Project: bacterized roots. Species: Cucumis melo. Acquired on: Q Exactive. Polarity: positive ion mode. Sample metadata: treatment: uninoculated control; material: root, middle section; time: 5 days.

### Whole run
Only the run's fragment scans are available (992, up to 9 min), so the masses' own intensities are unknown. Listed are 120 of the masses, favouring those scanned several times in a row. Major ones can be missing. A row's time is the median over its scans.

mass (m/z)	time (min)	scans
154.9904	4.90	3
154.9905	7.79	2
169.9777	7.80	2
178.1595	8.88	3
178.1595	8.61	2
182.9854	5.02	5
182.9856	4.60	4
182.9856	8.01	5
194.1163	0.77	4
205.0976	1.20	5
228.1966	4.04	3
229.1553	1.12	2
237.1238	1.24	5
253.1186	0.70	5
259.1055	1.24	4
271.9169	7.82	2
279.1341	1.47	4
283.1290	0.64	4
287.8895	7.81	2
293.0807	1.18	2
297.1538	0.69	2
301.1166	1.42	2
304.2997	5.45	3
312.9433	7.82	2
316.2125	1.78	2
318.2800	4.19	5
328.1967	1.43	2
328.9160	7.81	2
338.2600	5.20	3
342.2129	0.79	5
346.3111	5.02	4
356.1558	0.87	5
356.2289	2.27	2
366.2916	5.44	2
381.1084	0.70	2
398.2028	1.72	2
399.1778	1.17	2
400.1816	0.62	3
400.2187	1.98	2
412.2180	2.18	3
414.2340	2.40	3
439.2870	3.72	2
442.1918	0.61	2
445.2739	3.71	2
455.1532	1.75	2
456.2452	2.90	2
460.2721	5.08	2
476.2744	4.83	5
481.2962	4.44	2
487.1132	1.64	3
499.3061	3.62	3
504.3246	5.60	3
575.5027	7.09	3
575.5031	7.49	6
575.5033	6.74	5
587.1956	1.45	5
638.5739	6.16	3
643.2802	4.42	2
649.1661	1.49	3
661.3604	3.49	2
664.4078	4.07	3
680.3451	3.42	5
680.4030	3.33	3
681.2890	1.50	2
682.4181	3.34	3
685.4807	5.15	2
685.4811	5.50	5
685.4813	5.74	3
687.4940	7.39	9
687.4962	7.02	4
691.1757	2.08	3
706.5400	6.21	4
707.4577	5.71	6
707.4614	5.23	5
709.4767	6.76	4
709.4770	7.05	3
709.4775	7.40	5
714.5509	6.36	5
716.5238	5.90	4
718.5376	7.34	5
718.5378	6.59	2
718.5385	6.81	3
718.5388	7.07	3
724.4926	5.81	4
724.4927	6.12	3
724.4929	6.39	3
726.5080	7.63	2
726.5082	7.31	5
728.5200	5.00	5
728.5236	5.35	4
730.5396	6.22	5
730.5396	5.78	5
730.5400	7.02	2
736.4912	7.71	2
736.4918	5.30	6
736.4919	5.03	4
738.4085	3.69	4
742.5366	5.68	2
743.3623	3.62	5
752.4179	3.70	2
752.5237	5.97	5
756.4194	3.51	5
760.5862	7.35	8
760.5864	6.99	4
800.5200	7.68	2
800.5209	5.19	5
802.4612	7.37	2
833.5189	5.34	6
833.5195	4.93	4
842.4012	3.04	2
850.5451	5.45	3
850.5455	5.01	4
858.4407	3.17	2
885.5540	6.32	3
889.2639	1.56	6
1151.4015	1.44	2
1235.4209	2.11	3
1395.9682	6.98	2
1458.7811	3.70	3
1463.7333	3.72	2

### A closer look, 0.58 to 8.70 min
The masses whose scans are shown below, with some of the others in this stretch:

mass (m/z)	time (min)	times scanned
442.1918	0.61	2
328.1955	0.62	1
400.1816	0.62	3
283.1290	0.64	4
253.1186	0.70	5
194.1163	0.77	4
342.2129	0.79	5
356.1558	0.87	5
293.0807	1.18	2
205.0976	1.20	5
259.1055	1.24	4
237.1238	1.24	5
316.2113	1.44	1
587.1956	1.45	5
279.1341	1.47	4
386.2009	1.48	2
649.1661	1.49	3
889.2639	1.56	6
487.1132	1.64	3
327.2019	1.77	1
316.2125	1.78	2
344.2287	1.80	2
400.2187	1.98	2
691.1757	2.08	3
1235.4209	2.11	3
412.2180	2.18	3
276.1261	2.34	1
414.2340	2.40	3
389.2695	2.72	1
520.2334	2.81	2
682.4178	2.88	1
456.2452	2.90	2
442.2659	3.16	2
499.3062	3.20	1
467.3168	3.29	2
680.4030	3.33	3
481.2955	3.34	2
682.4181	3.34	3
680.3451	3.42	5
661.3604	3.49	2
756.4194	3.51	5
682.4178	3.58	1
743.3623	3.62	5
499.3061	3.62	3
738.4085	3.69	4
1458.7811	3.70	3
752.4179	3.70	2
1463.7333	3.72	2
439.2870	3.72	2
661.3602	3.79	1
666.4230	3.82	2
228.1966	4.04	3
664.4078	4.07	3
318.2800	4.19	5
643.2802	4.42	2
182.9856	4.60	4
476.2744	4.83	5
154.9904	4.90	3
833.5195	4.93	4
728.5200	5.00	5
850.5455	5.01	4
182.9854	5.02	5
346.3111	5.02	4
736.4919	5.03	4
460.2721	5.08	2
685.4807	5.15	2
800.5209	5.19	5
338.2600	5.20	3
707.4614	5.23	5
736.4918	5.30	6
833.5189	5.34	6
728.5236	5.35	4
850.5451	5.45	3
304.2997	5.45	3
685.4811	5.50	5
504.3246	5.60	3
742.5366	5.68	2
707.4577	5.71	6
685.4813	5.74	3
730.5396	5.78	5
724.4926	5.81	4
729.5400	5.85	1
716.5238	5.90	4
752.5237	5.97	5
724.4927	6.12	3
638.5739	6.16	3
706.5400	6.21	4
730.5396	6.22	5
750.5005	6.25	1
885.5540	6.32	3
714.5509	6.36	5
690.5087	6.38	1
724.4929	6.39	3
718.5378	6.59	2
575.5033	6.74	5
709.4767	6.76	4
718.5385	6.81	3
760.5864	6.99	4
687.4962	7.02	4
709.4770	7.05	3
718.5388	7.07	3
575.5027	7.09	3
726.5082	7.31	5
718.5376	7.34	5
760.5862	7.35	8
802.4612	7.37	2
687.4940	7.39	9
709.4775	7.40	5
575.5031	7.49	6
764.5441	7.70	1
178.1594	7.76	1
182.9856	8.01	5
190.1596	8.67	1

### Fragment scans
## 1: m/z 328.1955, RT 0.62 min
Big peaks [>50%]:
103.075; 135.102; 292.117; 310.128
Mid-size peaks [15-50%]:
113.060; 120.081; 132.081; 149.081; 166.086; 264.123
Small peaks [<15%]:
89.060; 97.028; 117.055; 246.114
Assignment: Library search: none. No confident formula. By mass alone: 135.102 C6H15O3+, 120.081 C8H10N+, 117.055 C5H9O3+, 113.060 C6H9O2+, 103.075 C5H11O2+, 97.028 C5H5O2+, 89.060 C4H9O2+.

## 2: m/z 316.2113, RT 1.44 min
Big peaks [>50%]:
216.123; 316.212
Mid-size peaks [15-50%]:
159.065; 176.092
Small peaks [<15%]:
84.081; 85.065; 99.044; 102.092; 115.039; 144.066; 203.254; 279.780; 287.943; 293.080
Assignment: [M+H]+ of C16H29NO5; best candidate, uncertain: COC(=O)CCC(=O)OCCN1C(C)(C)CC(O)CC1(C)C. (p = 0.65).
Ranked candidates for C16H29NO5 [M+H]+:
  COC(=O)CCC(=O)OCCN1C(C)(C)CC(O)CC1(C)C: 0.65
  C=C(CC(=O)OC)OOCCN1C(C)(C)CC(O)CC1(C)C: 0.06
  COC(=O)CCC(=O)OCCN1C(C)(C)CCC(O)C1(C)C: 0.03
  none of these: 0.26
Fragment ions:
  84.081 C5H10N+
  102.092 C5H12NO+
  159.065 C7H11O4+
  176.092 C7H14NO4+
  216.123 C10H18NO4+
  316.212 C16H30NO5+ precursor

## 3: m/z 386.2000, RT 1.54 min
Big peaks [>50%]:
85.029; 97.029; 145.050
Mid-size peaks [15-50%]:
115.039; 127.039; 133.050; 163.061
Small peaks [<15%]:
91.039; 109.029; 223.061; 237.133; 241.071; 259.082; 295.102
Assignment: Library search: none. Ranked ion formulas (unconfirmed): C19H32NO5S+, score 0.69. If C19H32NO5S+: assigned ions: 223.061 C11H11O5+, 163.061 C6H11O5+, 145.050 C6H9O4+, 133.050 C5H9O4+, 127.039 C6H7O3+, 115.039 C5H7O3+, 109.029 C6H5O2+, 97.029 C5H5O2+, 91.039 C3H7O3+, 85.029 C4H5O2+.

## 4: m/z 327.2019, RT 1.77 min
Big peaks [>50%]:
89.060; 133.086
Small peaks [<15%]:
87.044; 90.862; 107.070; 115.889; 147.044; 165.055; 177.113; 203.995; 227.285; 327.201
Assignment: heptaethylene glycol, OCCOCCOCCOCCOCCOCCOCCO; C14H30O8, [M+H]+. No standard was run. (p = 0.97).
Ranked candidates for C14H30O8 [M+H]+:
  heptaethylene glycol, OCCOCCOCCOCCOCCOCCOCCO: 0.97
  none of these: 0.03
Fragment ions:
  89.060 C4H9O2+ (*CCOCCO)
  133.086 C6H13O3+ (*CCOCCOCCO)
  147.044 C9H7O2+
  177.113 C8H17O4+ (*CCOCCOCCOCCO)
  327.201 C14H31O8+ precursor

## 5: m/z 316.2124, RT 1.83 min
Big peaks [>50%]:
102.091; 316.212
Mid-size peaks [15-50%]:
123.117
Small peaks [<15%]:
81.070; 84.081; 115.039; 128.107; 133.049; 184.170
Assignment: Ion C16H30NO5+, likely [M+H]+ of C16H29NO5; structure open. (p = 0.91).
Ranked candidates for C16H29NO5 [M+H]+:
  COC(=O)CCC(=O)OCCN1C(C)(C)CC(O)CC1(C)C: 0.11
  CC1(C)CC(OC(=O)CCCC(=O)O)CC(C)(C)N1CCO (in silico): 0.03
  COC(=O)CCC(=O)OC1CC(C)(C)N(CCO)C(C)(C)C1 (in silico): 0.03
  none of these: 0.83
Fragment ions:
  81.070 C6H9+
  84.081 C5H10N+
  102.091 C5H12NO+
  115.039 C5H7O3+
  123.117 C9H15+
  128.107 C7H14NO+
  316.212 C16H30NO5+ precursor

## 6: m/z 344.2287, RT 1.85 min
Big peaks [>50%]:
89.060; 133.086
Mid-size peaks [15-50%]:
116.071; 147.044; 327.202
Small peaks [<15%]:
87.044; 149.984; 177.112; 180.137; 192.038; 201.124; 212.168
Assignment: Appears at about the same time as scan 4, and together they fit one molecule, C14H30O8, as [M+H]+ there and [M+NH4]+ here. The ion is then C14H34NO8+.
Fragment ions:
  87.044 C4H7O2+
  89.060 C4H9O2+
  133.086 C6H13O3+
  147.044 C9H7O2+
  177.112 C8H17O4+
  327.202 C14H31O8+ (loss of NH3)

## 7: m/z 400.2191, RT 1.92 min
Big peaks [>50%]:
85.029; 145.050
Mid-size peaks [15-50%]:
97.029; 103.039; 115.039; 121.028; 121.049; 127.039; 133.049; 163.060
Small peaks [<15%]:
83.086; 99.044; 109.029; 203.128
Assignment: Ion C16H34NO10+, likely [M+NH4]+ of C16H30O10; structure open. (p = 0.97).
Ranked candidates for C16H30O10 [M+NH4]+:
  CC(C)CCOC1OC(COC2OCC(O)C(O)C2O)C(O)C(O)C1O: 0.13
  CCCCCOC1OC(COC2OCC(O)C(O)C2O)C(O)C(O)C1O (in silico): 0.07
  none of these: 0.80
Fragment ions:
  83.086 C6H11+
  85.029 C4H5O2+
  97.029 C5H5O2+
  99.044 C5H7O2+
  103.039 C4H7O3+
  109.029 C6H5O2+
  115.039 C5H7O3+
  121.028 C7H5O2+
  121.049 C4H9O4+
  127.039 C6H7O3+
  133.049 C5H9O4+
  145.050 C6H9O4+
  163.060 C6H11O5+
  203.128 C10H19O4+

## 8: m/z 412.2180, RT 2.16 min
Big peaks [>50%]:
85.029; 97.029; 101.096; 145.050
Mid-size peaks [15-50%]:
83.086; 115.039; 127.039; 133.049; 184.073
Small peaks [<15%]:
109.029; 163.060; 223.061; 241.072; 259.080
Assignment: Formula C17H30O10, ion [M+NH4]+. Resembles 3-Hexenylvicianoside (CCC=CCCOC1OC(COC2OCC(O)C(O)C2O)C(O)C(O)C1O) but not peak for peak; possibly an isomer.
Fragment ions:
  83.086 C6H11+
  85.029 C4H5O2+
  97.029 C5H5O2+
  101.096 C6H13O+
  109.029 C6H5O2+
  115.039 C5H7O3+
  127.039 C6H7O3+
  133.049 C5H9O4+
  145.050 C6H9O4+
  163.060 C6H11O5+
  223.061 C11H11O5+

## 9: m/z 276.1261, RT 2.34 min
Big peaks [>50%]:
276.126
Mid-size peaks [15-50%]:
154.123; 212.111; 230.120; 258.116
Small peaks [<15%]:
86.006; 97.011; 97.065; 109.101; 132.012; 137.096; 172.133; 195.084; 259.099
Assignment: [M+H]+ of C12H21NO4S; best candidate, uncertain: 2-(7-carboxyheptyl)-1,3-thiazolidine-4-carboxylic acid, O=C(O)CCCCCCCC1NC(C(=O)O)CS1. (p = 0.52).
Ranked candidates for C12H21NO4S [M+H]+:
  2-(7-carboxyheptyl)-1,3-thiazolidine-4-carboxylic acid, O=C(O)CCCCCCCC1NC(C(=O)O)CS1: 0.52
  none of these: 0.48
Fragment ions:
  86.006 C3H4NS+
  97.011 C5H5S+
  97.065 C6H9O+
  109.101 C8H13+
  132.012 C4H6NO2S+
  137.096 C9H13O+
  154.123 C9H16NO+
  172.133 C9H18NO2+
  195.084 C11H15OS+
  212.111 C11H18NOS+ (loss of CH2O2 + H2O)
  230.120 C11H20NO2S+ (loss of CH2O2)
  258.116 C12H20NO3S+ (loss of H2O)
  276.126 C12H22NO4S+ precursor

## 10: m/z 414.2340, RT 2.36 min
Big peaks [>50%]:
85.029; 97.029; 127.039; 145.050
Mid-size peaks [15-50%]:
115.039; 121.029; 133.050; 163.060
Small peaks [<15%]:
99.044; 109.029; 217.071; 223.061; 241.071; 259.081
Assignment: Ion C17H36NO10+, likely [M+NH4]+ of C17H32O10; structure open. (p = 0.99). Class: Fatty Acyls.
Ranked candidates for C17H32O10 [M+NH4]+:
  hexyl 6-O-pentopyranosylhexopyranoside, CCCCCCOC1OC(COC2OCC(O)C(O)C2O)C(O)C(O)C1O: 0.42
  1-Hexanol arabinosylglucoside, CCCCCCOC1OC(COC2OC(CO)C(O)C2O)C(O)C(O)C1O: 0.09
  none of these: 0.49
Fragment ions:
  85.029 C4H5O2+
  97.029 C5H5O2+
  99.044 C5H7O2+
  109.029 C6H5O2+
  115.039 C5H7O3+
  121.029 C7H5O2+
  127.039 C6H7O3+
  133.050 C5H9O4+
  145.050 C6H9O4+
  163.060 C6H11O5+
  217.071 C9H13O6+
  223.061 C11H11O5+

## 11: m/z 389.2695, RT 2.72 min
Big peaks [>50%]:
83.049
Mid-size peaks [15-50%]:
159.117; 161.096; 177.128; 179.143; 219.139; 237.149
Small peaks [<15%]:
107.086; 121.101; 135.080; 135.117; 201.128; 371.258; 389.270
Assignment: Composition C24H37O4+; not identified further. (p = 0.99).
Fragment ions:
  83.049 C5H7O+
  107.086 C8H11+
  121.101 C9H13+
  135.080 C9H11O+
  135.117 C10H15+
  159.117 C12H15+
  161.096 C11H13O+
  177.128 C12H17O+
  179.143 C12H19O+
  201.128 C14H17O+
  219.139 C14H19O2+
  237.149 C14H21O3+
  371.258 C24H35O3+ (loss of H2O)
  389.270 C24H37O4+ precursor

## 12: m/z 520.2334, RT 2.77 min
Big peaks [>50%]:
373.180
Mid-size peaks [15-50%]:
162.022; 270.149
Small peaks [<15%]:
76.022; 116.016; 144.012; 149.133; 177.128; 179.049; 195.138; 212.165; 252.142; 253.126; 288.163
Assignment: Ion C22H38N3O9S+, likely [M+H]+ of C22H37N3O9S; structure open. (p = 0.93).
Fragment ions:
  76.022 C2H6NS+
  116.016 C4H6NOS+
  144.012 C5H6NO2S+
  149.133 C11H17+
  162.022 C5H8NO3S+
  177.128 C12H17O+
  195.138 C12H19O2+
  212.165 C12H22NO2+
  252.142 C14H22NOS+
  253.126 C14H21O2S+
  288.163 C14H26NO3S+
  373.180 C17H29N2O5S+

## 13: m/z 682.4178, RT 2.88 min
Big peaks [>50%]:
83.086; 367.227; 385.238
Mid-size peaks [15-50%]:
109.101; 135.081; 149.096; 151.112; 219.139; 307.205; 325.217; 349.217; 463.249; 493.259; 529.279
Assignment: Ion C36H60NO11+, likely [M+NH4]+ of C36H56O11; structure open. (p = 0.95). Class: Steroids and steroid derivatives.
Fragment ions:
  83.086 C6H11+
  109.101 C8H13+
  135.081 C9H11O+
  149.096 C10H13O+
  151.112 C10H15O+
  219.139 C14H19O2+
  307.205 C22H27O+
  325.217 C22H29O2+
  349.217 C24H29O2+
  367.227 C24H31O3+
  385.238 C24H33O4+

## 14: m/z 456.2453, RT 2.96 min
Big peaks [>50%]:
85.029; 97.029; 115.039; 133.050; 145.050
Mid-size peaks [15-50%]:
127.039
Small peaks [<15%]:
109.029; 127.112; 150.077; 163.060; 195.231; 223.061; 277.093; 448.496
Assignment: Ion C19H38NO11+, likely [M+NH4]+ of C19H34O11; structure open. (p = 0.98).
Fragment ions:
  85.029 C4H5O2+
  97.029 C5H5O2+
  109.029 C6H5O2+
  115.039 C5H7O3+
  127.039 C6H7O3+
  127.112 C8H15O+
  133.050 C5H9O4+
  145.050 C6H9O4+
  150.077 C5H12NO4+
  163.060 C6H11O5+
  223.061 C11H11O5+

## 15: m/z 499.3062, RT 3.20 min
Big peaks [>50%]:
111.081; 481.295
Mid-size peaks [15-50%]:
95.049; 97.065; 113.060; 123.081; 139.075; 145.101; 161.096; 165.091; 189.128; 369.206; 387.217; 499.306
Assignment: Composition C30H43O6+; not identified further. (p = 1.00). Class: Steroids and steroid derivatives.
Fragment ions:
  95.049 C6H7O+
  97.065 C6H9O+
  111.081 C7H11O+
  113.060 C6H9O2+
  123.081 C8H11O+
  139.075 C8H11O2+
  145.101 C11H13+
  161.096 C11H13O+
  165.091 C10H13O2+
  189.128 C13H17O+
  369.206 C23H29O4+
  387.217 C23H31O5+
  481.295 C30H41O5+ (loss of H2O)
  499.306 C30H43O6+ precursor

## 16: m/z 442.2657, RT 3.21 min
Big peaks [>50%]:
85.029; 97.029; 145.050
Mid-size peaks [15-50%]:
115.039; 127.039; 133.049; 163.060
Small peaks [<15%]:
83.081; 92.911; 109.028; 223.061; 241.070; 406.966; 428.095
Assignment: [M+NH4]+ of C19H36O10: CCCCCCCCOC1OC(COC2OCC(O)C(O)C2O)C(O)C(O)C1O, or an isomer much like it. (p = 0.96).
Ranked candidates for C19H36O10 [M+NH4]+:
  CCCCCCCCOC1OC(COC2OCC(O)C(O)C2O)C(O)C(O)C1O: 0.14
  none of these: 0.86
Fragment ions:
  85.029 C4H5O2+
  97.029 C5H5O2+
  109.028 C6H5O2+
  115.039 C5H7O3+
  127.039 C6H7O3+
  133.049 C5H9O4+
  145.050 C6H9O4+
  163.060 C6H11O5+
  223.061 C11H11O5+
  241.070 C11H13O6+

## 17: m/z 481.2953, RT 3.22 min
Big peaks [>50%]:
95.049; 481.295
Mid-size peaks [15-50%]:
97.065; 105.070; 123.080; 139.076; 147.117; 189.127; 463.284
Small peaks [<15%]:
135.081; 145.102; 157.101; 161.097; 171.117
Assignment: Composition C30H41O5+; not identified further. (p = 1.00). Class: Steroids and steroid derivatives.
Fragment ions:
  95.049 C6H7O+
  97.065 C6H9O+
  105.070 C8H9+
  123.080 C8H11O+
  135.081 C9H11O+
  139.076 C8H11O2+
  145.102 C11H13+
  147.117 C11H15+
  157.101 C12H13+
  161.097 C11H13O+
  171.117 C13H15+
  189.127 C13H17O+
  463.284 C30H39O4+ (loss of H2O)
  481.295 C30H41O5+ precursor

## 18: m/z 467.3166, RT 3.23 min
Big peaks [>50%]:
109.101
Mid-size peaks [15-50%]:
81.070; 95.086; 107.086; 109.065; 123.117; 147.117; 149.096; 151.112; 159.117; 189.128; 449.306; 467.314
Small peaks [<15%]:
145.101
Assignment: Composition C30H43O4+; not identified further. May be an in-source fragment. (p = 0.97).
Fragment ions:
  81.070 C6H9+
  95.086 C7H11+
  107.086 C8H11+
  109.065 C7H9O+
  109.101 C8H13+
  123.117 C9H15+
  145.101 C11H13+
  147.117 C11H15+
  149.096 C10H13O+
  151.112 C10H15O+
  159.117 C12H15+
  189.128 C13H17O+
  449.306 C30H41O3+ (loss of H2O)
  467.314 C30H43O4+ precursor

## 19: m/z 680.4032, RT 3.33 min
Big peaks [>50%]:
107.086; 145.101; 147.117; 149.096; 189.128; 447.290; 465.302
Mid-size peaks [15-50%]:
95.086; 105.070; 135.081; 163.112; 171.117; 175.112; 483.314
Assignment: Ion formula probably C36H58NO11+. (p = 0.79). Class: Steroids and steroid derivatives.
Fragment ions:
  95.086 C7H11+
  105.070 C8H9+
  107.086 C8H11+
  135.081 C9H11O+
  145.101 C11H13+
  147.117 C11H15+
  149.096 C10H13O+
  163.112 C11H15O+
  171.117 C13H15+
  175.112 C12H15O+
  189.128 C13H17O+
  483.314 C33H41NO2+•

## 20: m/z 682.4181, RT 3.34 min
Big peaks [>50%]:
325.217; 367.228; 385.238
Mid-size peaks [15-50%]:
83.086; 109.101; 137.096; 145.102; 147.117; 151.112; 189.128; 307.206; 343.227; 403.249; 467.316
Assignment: Ion C36H60NO11+, likely [M+NH4]+ of C36H56O11; structure open. (p = 0.99).
Fragment ions:
  83.086 C6H11+
  109.101 C8H13+
  137.096 C9H13O+
  145.102 C11H13+
  147.117 C11H15+
  151.112 C10H15O+
  189.128 C13H17O+
  307.206 C22H27O+
  325.217 C22H29O2+
  343.227 C22H31O3+
  367.228 C24H31O3+
  385.238 C24H33O4+
  403.249 C24H35O5+

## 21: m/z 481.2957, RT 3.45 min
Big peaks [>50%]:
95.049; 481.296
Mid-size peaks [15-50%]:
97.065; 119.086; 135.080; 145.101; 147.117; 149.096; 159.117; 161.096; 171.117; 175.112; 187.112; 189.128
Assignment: Composition C30H41O5+; not identified further. (p = 1.00).
Fragment ions:
  95.049 C6H7O+
  97.065 C6H9O+
  119.086 C9H11+
  135.080 C9H11O+
  145.101 C11H13+
  147.117 C11H15+
  149.096 C10H13O+
  159.117 C12H15+
  161.096 C11H13O+
  171.117 C13H15+
  175.112 C12H15O+
  187.112 C13H15O+
  189.128 C13H17O+
  481.296 C30H41O5+ precursor

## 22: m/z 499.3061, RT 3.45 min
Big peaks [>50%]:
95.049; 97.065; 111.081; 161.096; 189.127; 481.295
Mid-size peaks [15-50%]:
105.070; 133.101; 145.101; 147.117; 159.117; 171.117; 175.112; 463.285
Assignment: Composition C30H43O6+; not identified further. (p = 1.00).
Fragment ions:
  95.049 C6H7O+
  97.065 C6H9O+
  105.070 C8H9+
  111.081 C7H11O+
  133.101 C10H13+
  145.101 C11H13+
  147.117 C11H15+
  159.117 C12H15+
  161.096 C11H13O+
  171.117 C13H15+
  175.112 C12H15O+
  189.127 C13H17O+
  463.285 C30H39O4+ (loss of 2 H2O)
  481.295 C30H41O5+ (loss of H2O)

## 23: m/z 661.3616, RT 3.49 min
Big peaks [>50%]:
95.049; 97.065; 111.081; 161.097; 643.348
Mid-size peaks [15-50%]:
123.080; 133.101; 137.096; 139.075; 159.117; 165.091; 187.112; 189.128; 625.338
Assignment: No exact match. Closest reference: 3-Epi-Isocucurbitacin D, CC(C)(O)C=CC(=O)C(C)(O)C1C(O)CC2(C)C3CC=C4C(CC(=O)C(O)C4(C)C)C3(C)C(=O)CC12C ([M+H-H2O]+ 499.3054), shifted by +162.0528 (+C6H10O5). That gives C36H53O11+. The formula is firmer than the structure.
Fragment ions:
  95.049 C6H7O+
  97.065 C6H9O+
  111.081 C7H11O+
  123.080 C8H11O+
  133.101 C10H13+
  137.096 C9H13O+
  139.075 C8H11O2+
  159.117 C12H15+
  161.097 C11H13O+
  165.091 C10H13O2+
  187.112 C13H15O+
  189.128 C13H17O+
  625.338 C36H49O9+ (loss of 2 H2O)
  643.348 C36H51O10+ (loss of H2O)

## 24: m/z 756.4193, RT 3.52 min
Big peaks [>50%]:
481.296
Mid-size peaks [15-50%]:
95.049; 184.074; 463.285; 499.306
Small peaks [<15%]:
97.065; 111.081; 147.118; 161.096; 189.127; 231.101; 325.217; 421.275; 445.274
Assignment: Level 4: C38H62NO14+.
Fragment ions:
  95.049 C6H7O+
  97.065 C6H9O+
  111.081 C7H11O+
  147.118 C11H15+
  161.096 C11H13O+
  189.127 C13H17O+
  231.101 C14H15O3+
  325.217 C22H29O2+
  499.306 C30H43O6+

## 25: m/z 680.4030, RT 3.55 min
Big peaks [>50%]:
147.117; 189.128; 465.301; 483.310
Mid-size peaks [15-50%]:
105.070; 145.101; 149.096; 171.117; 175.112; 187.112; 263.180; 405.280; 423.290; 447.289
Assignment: Ion C36H58NO11+, likely [M+NH4]+ of C36H54O11; structure open. (p = 0.92).
Fragment ions:
  105.070 C8H9+
  145.101 C11H13+
  147.117 C11H15+
  149.096 C10H13O+
  171.117 C13H15+
  175.112 C12H15O+
  187.112 C13H15O+
  189.128 C13H17O+
  263.180 C20H23+
  423.290 C28H39O3+
  483.310 C30H43O5+

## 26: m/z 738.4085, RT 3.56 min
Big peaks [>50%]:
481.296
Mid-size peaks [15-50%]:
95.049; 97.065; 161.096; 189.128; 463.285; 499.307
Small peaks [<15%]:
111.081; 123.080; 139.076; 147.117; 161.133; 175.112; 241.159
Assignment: Level 2: Cucurbitacin B 2-O-beta-D-glucoside | C38H56O13 | [M+NH4]+ | CC(=O)OC(C)(C)C=CC(=O)C(C)(O)C1C(O)CC2(C)C3CC=C4C(CC(OC5OC(CO)C(O)C(O)C5O)C(=O)C4(C)C)C3(C)C(=O)CC12C Isomers are not excluded.
Fragment ions:
  95.049 C6H7O+
  97.065 C6H9O+
  111.081 C7H11O+
  123.080 C8H11O+
  139.076 C8H11O2+
  147.117 C11H15+
  161.096 C11H13O+
  161.133 C12H17+
  175.112 C12H15O+
  189.128 C13H17O+
  241.159 C17H21O+
  481.296 C30H41O5+

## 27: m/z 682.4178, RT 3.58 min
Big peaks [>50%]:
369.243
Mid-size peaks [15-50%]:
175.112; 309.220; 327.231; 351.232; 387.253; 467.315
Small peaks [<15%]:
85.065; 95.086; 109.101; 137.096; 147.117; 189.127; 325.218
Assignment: Ion C36H60NO11+, likely [M+NH4]+ of C36H56O11; structure open. (p = 0.96).
Fragment ions:
  85.065 C5H9O+
  95.086 C7H11+
  109.101 C8H13+
  137.096 C9H13O+
  147.117 C11H15+
  175.112 C12H15O+
  189.127 C13H17O+
  325.218 C22H29O2+
  327.231 C22H31O2+
  351.232 C24H31O2+
  369.243 C24H33O3+
  387.253 C24H35O4+

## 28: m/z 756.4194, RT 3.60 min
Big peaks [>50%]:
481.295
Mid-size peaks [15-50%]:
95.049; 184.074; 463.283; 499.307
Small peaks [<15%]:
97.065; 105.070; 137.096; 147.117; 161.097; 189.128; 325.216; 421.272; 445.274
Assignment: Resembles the [M+NH4]+ spectrum of Cucurbitacin B 2-O-beta-D-glucoside (CC(=O)OC(C)(C)C=CC(=O)C(C)(O)C1C(O)CC2(C)C3CC=C4C(CC(OC5OC(CO)C(O)C(O)C5O)C(=O)C4(C)C)C3(C)C(=O)CC12C, m/z 738.4059); the precursor differs by +H2O. That gives C38H62NO14+. The link is tentative.
Fragment ions:
  95.049 C6H7O+
  97.065 C6H9O+
  105.070 C8H9+
  137.096 C9H13O+
  147.117 C11H15+
  161.097 C11H13O+
  189.128 C13H17O+
  325.216 C22H29O2+
  499.307 C30H43O6+

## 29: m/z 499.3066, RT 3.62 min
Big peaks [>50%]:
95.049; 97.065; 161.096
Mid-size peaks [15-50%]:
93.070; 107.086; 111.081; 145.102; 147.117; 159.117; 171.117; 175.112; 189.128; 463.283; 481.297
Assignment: Composition C30H43O6+; not identified further. (p = 1.00). Class: Steroids and steroid derivatives.
Fragment ions:
  93.070 C7H9+
  95.049 C6H7O+
  97.065 C6H9O+
  107.086 C8H11+
  111.081 C7H11O+
  145.102 C11H13+
  147.117 C11H15+
  159.117 C12H15+
  161.096 C11H13O+
  171.117 C13H15+
  175.112 C12H15O+
  189.128 C13H17O+
  463.283 C30H39O4+ (loss of 2 H2O)
  481.297 C30H41O5+ (loss of H2O)

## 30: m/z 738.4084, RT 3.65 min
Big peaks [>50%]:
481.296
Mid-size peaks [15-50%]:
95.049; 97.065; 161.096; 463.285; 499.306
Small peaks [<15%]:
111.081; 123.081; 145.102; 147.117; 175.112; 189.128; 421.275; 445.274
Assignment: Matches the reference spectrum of Cucurbitacin B 2-O-beta-D-glucoside. Formula C38H56O13, ion [M+NH4]+, structure OCC1OC(OC2CC3C(=CCC4C3(C)C(=O)CC3(C)C(C(C)(O)C(=O)C=CC(C)(C)OC(C)=O)C(O)CC43C)C(C)(C)C2=O)C(O)C(O)C1O. No standard was run, so an isomer is possible.
Fragment ions:
  95.049 C6H7O+
  97.065 C6H9O+
  111.081 C7H11O+
  123.081 C8H11O+
  145.102 C11H13+
  147.117 C11H15+
  161.096 C11H13O+
  175.112 C12H15O+
  189.128 C13H17O+
  421.275 C28H37O3+
  481.296 C30H41O5+

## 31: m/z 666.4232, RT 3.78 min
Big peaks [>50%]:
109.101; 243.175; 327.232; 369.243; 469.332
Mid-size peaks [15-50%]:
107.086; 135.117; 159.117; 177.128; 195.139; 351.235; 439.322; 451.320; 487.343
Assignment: Ion C36H60NO10+, likely [M+NH4]+ of C36H56O10; structure open. (p = 0.92).
Fragment ions:
  107.086 C8H11+
  109.101 C8H13+
  135.117 C10H15+
  159.117 C12H15+
  177.128 C12H17O+
  195.139 C12H19O2+
  243.175 C17H23O+
  327.232 C22H31O2+
  369.243 C24H33O3+
  439.322 C29H43O3+
  469.332 C30H45O4+
  487.343 C30H47O5+

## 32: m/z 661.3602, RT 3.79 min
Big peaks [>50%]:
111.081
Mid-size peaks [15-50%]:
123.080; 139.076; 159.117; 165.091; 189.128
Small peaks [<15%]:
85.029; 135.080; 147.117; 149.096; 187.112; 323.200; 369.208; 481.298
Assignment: Composition C36H53O11+; not identified further. (p = 1.00). Class: Steroids and steroid derivatives.
Fragment ions:
  85.029 C4H5O2+
  111.081 C7H11O+
  123.080 C8H11O+
  135.080 C9H11O+
  139.076 C8H11O2+
  147.117 C11H15+
  149.096 C10H13O+
  159.117 C12H15+
  165.091 C10H13O2+
  187.112 C13H15O+
  189.128 C13H17O+
  323.200 C22H27O2+

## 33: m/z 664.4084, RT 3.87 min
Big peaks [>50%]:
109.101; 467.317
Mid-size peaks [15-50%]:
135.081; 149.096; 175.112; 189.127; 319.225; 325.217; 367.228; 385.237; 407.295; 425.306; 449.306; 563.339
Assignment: Ion C36H58NO10+, likely [M+NH4]+ of C36H54O10; structure open. (p = 0.90).
Ranked candidates for C36H54O10 [M+NH4]+:
  CC(C)=CC1CC(C)(O)C2C(CC3(C)C4CC=C5C(CC(OC6OC(CO)C(O)C(O)C6O)C(=O)C5(C)C)C4(C)C(=O)CC23C)O1 (in silico): 0.12
  none of these: 0.88
Fragment ions:
  109.101 C8H13+
  135.081 C9H11O+
  149.096 C10H13O+
  175.112 C12H15O+
  189.127 C13H17O+
  325.217 C22H29O2+
  367.228 C24H31O3+
  385.237 C24H33O4+
  407.295 C28H39O2+
  425.306 C28H41O3+
  467.317 C30H43O4+
  563.339 C35H47O6+

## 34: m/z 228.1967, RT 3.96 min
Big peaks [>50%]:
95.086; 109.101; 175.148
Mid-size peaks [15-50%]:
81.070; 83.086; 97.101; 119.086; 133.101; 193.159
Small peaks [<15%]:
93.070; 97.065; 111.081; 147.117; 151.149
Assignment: Composition C13H26NO2+; not identified further. (p = 1.00).
Fragment ions:
  81.070 C6H9+
  83.086 C6H11+
  93.070 C7H9+
  95.086 C7H11+
  97.065 C6H9O+
  97.101 C7H13+
  109.101 C8H13+
  111.081 C7H11O+
  119.086 C9H11+
  133.101 C10H13+
  147.117 C11H15+
  151.149 C11H19+ (loss of C2H7NO2)
  175.148 C13H19+ (loss of 2 H2O + NH3)
  193.159 C13H21O+ (loss of H2O + NH3)

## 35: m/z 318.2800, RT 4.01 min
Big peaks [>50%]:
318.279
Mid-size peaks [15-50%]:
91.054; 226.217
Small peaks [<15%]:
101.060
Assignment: Composition C21H36NO+; not identified further. (p = 0.98).
Fragment ions:
  91.054 C7H7+
  226.217 C14H28NO+ (loss of C7H8)
  318.279 C21H36NO+ precursor

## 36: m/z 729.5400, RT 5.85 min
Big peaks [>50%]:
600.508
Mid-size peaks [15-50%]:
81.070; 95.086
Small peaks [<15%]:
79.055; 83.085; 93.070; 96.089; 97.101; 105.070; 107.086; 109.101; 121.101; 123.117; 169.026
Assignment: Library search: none. No confident formula. By mass alone: 121.101 C9H13+, 109.101 C8H13+, 95.086 C7H11+, 93.070 C7H9+, 81.070 C6H9+, 79.055 C6H7+.

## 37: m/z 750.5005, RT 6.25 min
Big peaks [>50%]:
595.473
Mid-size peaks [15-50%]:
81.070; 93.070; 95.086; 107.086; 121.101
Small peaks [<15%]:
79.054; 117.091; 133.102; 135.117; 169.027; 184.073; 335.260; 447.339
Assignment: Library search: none. No confident formula. By mass alone: 135.117 C10H15+, 133.102 C10H13+, 121.101 C9H13+, 117.091 C6H13O2+, 107.086 C8H11+, 95.086 C7H11+, 93.070 C7H9+, 81.070 C6H9+, 79.054 C6H7+.

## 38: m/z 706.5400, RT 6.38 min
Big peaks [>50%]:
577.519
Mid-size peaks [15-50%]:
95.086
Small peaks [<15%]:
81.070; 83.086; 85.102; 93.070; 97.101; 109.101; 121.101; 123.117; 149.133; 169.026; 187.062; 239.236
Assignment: Ion C38H77NO8P+, likely [M+NH4]+ of C38H73O8P; structure open. (p = 0.75).
Fragment ions:
  81.070 C6H9+
  83.086 C6H11+
  95.086 C7H11+
  109.101 C8H13+
  121.101 C9H13+
  169.026 C4H10O5P+
  577.519 C37H69O4+

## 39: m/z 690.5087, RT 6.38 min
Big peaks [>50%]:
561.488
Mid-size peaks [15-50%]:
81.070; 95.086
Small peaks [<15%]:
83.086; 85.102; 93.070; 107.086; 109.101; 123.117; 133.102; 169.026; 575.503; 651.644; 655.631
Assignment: Ion C37H73NO8P+, likely [M+NH4]+ of C37H69O8P; structure open. (p = 0.90).
Fragment ions:
  81.070 C6H9+
  95.086 C7H11+
  107.086 C8H11+
  109.101 C8H13+
  169.026 C4H10O5P+
  561.488 C36H65O4+

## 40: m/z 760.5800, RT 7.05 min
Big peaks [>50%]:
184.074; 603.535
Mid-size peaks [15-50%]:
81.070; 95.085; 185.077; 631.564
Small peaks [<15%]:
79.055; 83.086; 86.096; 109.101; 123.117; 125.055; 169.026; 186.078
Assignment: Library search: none. No confident formula. By mass alone: 123.117 C9H15+, 109.101 C8H13+, 95.085 C7H11+, 86.096 C5H12N+, 83.086 C6H11+, 81.070 C6H9+, 79.055 C6H7+.

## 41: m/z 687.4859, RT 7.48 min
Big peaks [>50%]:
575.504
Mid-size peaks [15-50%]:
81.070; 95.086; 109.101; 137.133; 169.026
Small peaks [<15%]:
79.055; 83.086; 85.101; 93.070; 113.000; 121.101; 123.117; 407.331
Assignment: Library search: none. Ranked ion formulas (unconfirmed): C41H67O8+, score 0.29. By mass alone: 137.133 C10H17+, 123.117 C9H15+, 121.101 C9H13+, 109.101 C8H13+, 95.086 C7H11+, 93.070 C7H9+, 85.101 C6H13+, 83.086 C6H11+, 81.070 C6H9+, 79.055 C6H7+.

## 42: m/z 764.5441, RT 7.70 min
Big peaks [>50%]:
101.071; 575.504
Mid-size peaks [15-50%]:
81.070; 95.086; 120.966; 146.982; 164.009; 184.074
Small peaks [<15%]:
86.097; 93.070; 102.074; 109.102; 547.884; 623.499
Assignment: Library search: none. No confident formula. By mass alone: 101.071 C4H9N2O+, 95.086 C7H11+, 93.070 C7H9+, 86.097 C5H12N+, 81.070 C6H9+.

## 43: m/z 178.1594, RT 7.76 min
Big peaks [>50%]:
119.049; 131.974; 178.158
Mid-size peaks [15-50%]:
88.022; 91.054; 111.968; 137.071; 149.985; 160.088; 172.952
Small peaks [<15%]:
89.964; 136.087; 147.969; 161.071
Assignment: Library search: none. No confident formula. By mass alone: 91.054 C7H7+.

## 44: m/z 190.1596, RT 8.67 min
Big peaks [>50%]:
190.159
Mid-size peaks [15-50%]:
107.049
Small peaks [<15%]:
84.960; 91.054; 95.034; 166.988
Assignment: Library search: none. No confident formula. By mass alone: 91.054 C7H7+.

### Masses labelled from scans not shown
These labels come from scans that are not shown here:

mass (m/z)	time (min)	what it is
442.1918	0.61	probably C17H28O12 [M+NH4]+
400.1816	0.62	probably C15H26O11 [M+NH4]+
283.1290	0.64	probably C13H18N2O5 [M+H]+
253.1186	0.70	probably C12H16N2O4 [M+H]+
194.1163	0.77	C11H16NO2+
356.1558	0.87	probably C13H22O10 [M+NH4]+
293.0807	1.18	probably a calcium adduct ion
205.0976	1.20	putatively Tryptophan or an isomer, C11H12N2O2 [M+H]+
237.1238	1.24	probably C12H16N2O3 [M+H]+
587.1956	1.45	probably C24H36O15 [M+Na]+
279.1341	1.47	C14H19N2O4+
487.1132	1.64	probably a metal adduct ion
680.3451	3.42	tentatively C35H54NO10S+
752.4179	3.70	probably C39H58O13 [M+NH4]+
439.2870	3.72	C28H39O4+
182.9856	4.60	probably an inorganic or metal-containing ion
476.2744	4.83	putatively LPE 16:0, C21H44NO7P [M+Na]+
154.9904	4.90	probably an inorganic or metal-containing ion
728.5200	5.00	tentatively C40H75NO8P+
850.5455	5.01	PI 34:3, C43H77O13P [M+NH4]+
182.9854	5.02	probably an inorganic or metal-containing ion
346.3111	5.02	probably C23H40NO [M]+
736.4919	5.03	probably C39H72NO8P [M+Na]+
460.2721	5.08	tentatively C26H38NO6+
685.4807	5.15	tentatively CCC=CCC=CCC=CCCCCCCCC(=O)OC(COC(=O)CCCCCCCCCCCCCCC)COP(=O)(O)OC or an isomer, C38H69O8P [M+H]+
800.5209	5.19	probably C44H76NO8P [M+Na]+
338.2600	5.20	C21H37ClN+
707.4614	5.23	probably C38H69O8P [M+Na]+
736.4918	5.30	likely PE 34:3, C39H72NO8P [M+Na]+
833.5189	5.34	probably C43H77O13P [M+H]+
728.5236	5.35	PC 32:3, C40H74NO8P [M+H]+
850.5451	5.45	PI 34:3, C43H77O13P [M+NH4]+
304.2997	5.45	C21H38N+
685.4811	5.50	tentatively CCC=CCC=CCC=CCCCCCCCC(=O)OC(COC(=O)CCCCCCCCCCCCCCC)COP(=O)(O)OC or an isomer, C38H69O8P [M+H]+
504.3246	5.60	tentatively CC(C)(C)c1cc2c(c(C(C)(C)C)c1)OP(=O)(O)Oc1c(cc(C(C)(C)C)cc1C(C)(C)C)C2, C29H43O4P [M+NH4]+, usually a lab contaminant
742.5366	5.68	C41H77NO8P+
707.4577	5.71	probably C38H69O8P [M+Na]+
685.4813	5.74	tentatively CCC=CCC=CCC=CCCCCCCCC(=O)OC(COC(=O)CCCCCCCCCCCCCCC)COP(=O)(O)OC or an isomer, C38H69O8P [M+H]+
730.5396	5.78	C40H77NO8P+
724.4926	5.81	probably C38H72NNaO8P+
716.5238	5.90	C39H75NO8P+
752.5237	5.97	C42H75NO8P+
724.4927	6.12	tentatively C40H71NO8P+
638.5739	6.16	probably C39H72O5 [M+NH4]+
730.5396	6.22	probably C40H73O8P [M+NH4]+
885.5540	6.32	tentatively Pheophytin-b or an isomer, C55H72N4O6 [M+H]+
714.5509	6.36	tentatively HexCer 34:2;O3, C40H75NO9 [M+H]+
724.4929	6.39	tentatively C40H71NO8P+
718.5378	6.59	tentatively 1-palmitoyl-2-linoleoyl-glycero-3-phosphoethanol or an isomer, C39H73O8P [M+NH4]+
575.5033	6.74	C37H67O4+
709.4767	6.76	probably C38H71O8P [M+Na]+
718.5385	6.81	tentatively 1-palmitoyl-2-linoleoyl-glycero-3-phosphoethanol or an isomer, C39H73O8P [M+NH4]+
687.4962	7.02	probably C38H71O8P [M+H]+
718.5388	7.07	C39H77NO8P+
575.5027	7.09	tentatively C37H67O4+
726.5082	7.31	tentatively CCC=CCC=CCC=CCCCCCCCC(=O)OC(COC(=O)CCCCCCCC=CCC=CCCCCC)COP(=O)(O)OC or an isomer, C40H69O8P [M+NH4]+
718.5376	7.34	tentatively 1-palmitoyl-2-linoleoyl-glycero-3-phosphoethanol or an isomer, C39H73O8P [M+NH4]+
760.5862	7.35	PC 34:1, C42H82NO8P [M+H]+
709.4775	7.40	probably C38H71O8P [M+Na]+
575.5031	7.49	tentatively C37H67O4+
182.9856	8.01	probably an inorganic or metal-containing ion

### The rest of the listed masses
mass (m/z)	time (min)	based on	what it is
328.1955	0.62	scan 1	not assigned
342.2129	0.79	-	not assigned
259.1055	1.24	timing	probably [M+Na]+ of the molecule that gives 237.1238 (C12H16N2O3)
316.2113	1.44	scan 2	tentatively COC(=O)CCC(=O)OCCN1C(C)(C)CC(O)CC1(C)C, C16H29NO5 [M+H]+, usually a lab contaminant
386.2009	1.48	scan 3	not assigned
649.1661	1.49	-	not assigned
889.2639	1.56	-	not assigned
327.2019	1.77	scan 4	heptaethylene glycol, C14H30O8 [M+H]+, usually a lab contaminant
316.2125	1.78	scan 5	probably C16H29NO5 [M+H]+
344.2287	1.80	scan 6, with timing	probably [M+NH4]+ of the molecule that gives 327.2019 (heptaethylene glycol), usually a lab contaminant
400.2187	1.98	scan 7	probably C16H30O10 [M+NH4]+
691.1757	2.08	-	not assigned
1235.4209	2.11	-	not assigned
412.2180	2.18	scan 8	tentatively 3-Hexenylvicianoside or an isomer, C17H30O10 [M+NH4]+
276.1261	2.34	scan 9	tentatively 2-(7-carboxyheptyl)-1,3-thiazolidine-4-carboxylic acid, C12H21NO4S [M+H]+
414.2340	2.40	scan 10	probably C17H32O10 [M+NH4]+
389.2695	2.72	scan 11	C24H37O4+
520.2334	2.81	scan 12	probably C22H37N3O9S [M+H]+
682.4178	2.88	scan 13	probably C36H56O11 [M+NH4]+
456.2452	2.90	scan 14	probably C19H34O11 [M+NH4]+
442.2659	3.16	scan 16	CCCCCCCCOC1OC(COC2OCC(O)C(O)C2O)C(O)C(O)C1O or an isomer, C19H36O10 [M+NH4]+
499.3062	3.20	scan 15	C30H43O6+
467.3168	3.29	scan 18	C30H43O4+
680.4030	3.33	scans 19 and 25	probably C36H54O11 [M+NH4]+
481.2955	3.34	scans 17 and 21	C30H41O5+
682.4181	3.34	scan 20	probably C36H56O11 [M+NH4]+
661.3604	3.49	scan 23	C36H53O11+
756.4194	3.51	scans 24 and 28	C38H62NO14+
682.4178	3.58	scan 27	probably C36H56O11 [M+NH4]+
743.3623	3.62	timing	probably [M+Na]+ of the molecule that gives 738.4085 (putatively Cucurbitacin B 2-O-beta-D-glucoside or an isomer)
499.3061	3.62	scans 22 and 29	C30H43O6+
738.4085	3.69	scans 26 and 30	putatively Cucurbitacin B 2-O-beta-D-glucoside or an isomer, C38H56O13 [M+NH4]+
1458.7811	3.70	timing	probably [2M+NH4]+ of the molecule that gives 738.4085 (putatively Cucurbitacin B 2-O-beta-D-glucoside or an isomer)
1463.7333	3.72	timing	probably [2M+Na]+ of the molecule that gives 738.4085 (putatively Cucurbitacin B 2-O-beta-D-glucoside or an isomer)
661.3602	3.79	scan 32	C36H53O11+
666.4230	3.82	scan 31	probably C36H56O10 [M+NH4]+
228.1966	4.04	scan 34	C13H26NO2+
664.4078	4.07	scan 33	probably C36H54O10 [M+NH4]+
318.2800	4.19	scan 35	C21H36NO+
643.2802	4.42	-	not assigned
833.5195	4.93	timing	probably [M+H]+ of the molecule that gives 850.5455 (PI 34:3)
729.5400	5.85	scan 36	not assigned
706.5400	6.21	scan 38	probably C38H73O8P [M+NH4]+
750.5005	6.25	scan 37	not assigned
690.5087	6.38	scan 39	probably C37H69O8P [M+NH4]+
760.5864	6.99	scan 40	not assigned
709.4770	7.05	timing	probably [M+Na]+ of the molecule that gives 687.4962 (C38H71O8P)
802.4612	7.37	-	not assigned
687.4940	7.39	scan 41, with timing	probably [M+H]+ of the molecule that gives 709.4775 (C38H71O8P)
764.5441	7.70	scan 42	not assigned
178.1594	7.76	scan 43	not assigned
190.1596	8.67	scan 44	not assigned

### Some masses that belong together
- At 1.24 min, 2 masses probably come from one molecule, C12H16N2O3: 237.1238 [M+H]+ and 259.1055 [M+Na]+.
- At 1.77 min, 2 masses probably come from one molecule, heptaethylene glycol (C14H30O8), usually a lab contaminant: 327.2019 [M+H]+ and 344.2287 [M+NH4]+.
- At 3.69 min, 4 masses probably come from one molecule, putatively Cucurbitacin B 2-O-beta-D-glucoside or an isomer (C38H56O13): 738.4085 [M+NH4]+, 743.3623 [M+Na]+, 1463.7333 [2M+Na]+ and 1458.7811 [2M+NH4]+.
- At 5.01 min, 2 masses probably come from one molecule, PI 34:3 (C43H77O13P): 850.5455 [M+NH4]+ and 833.5195 [M+H]+.
- At 7.02 min, 2 masses probably come from one molecule, C38H71O8P: 687.4962 [M+H]+ and 709.4770 [M+Na]+.
- At 7.40 min, 2 masses probably come from one molecule, C38H71O8P: 709.4775 [M+Na]+ and 687.4940 [M+H]+.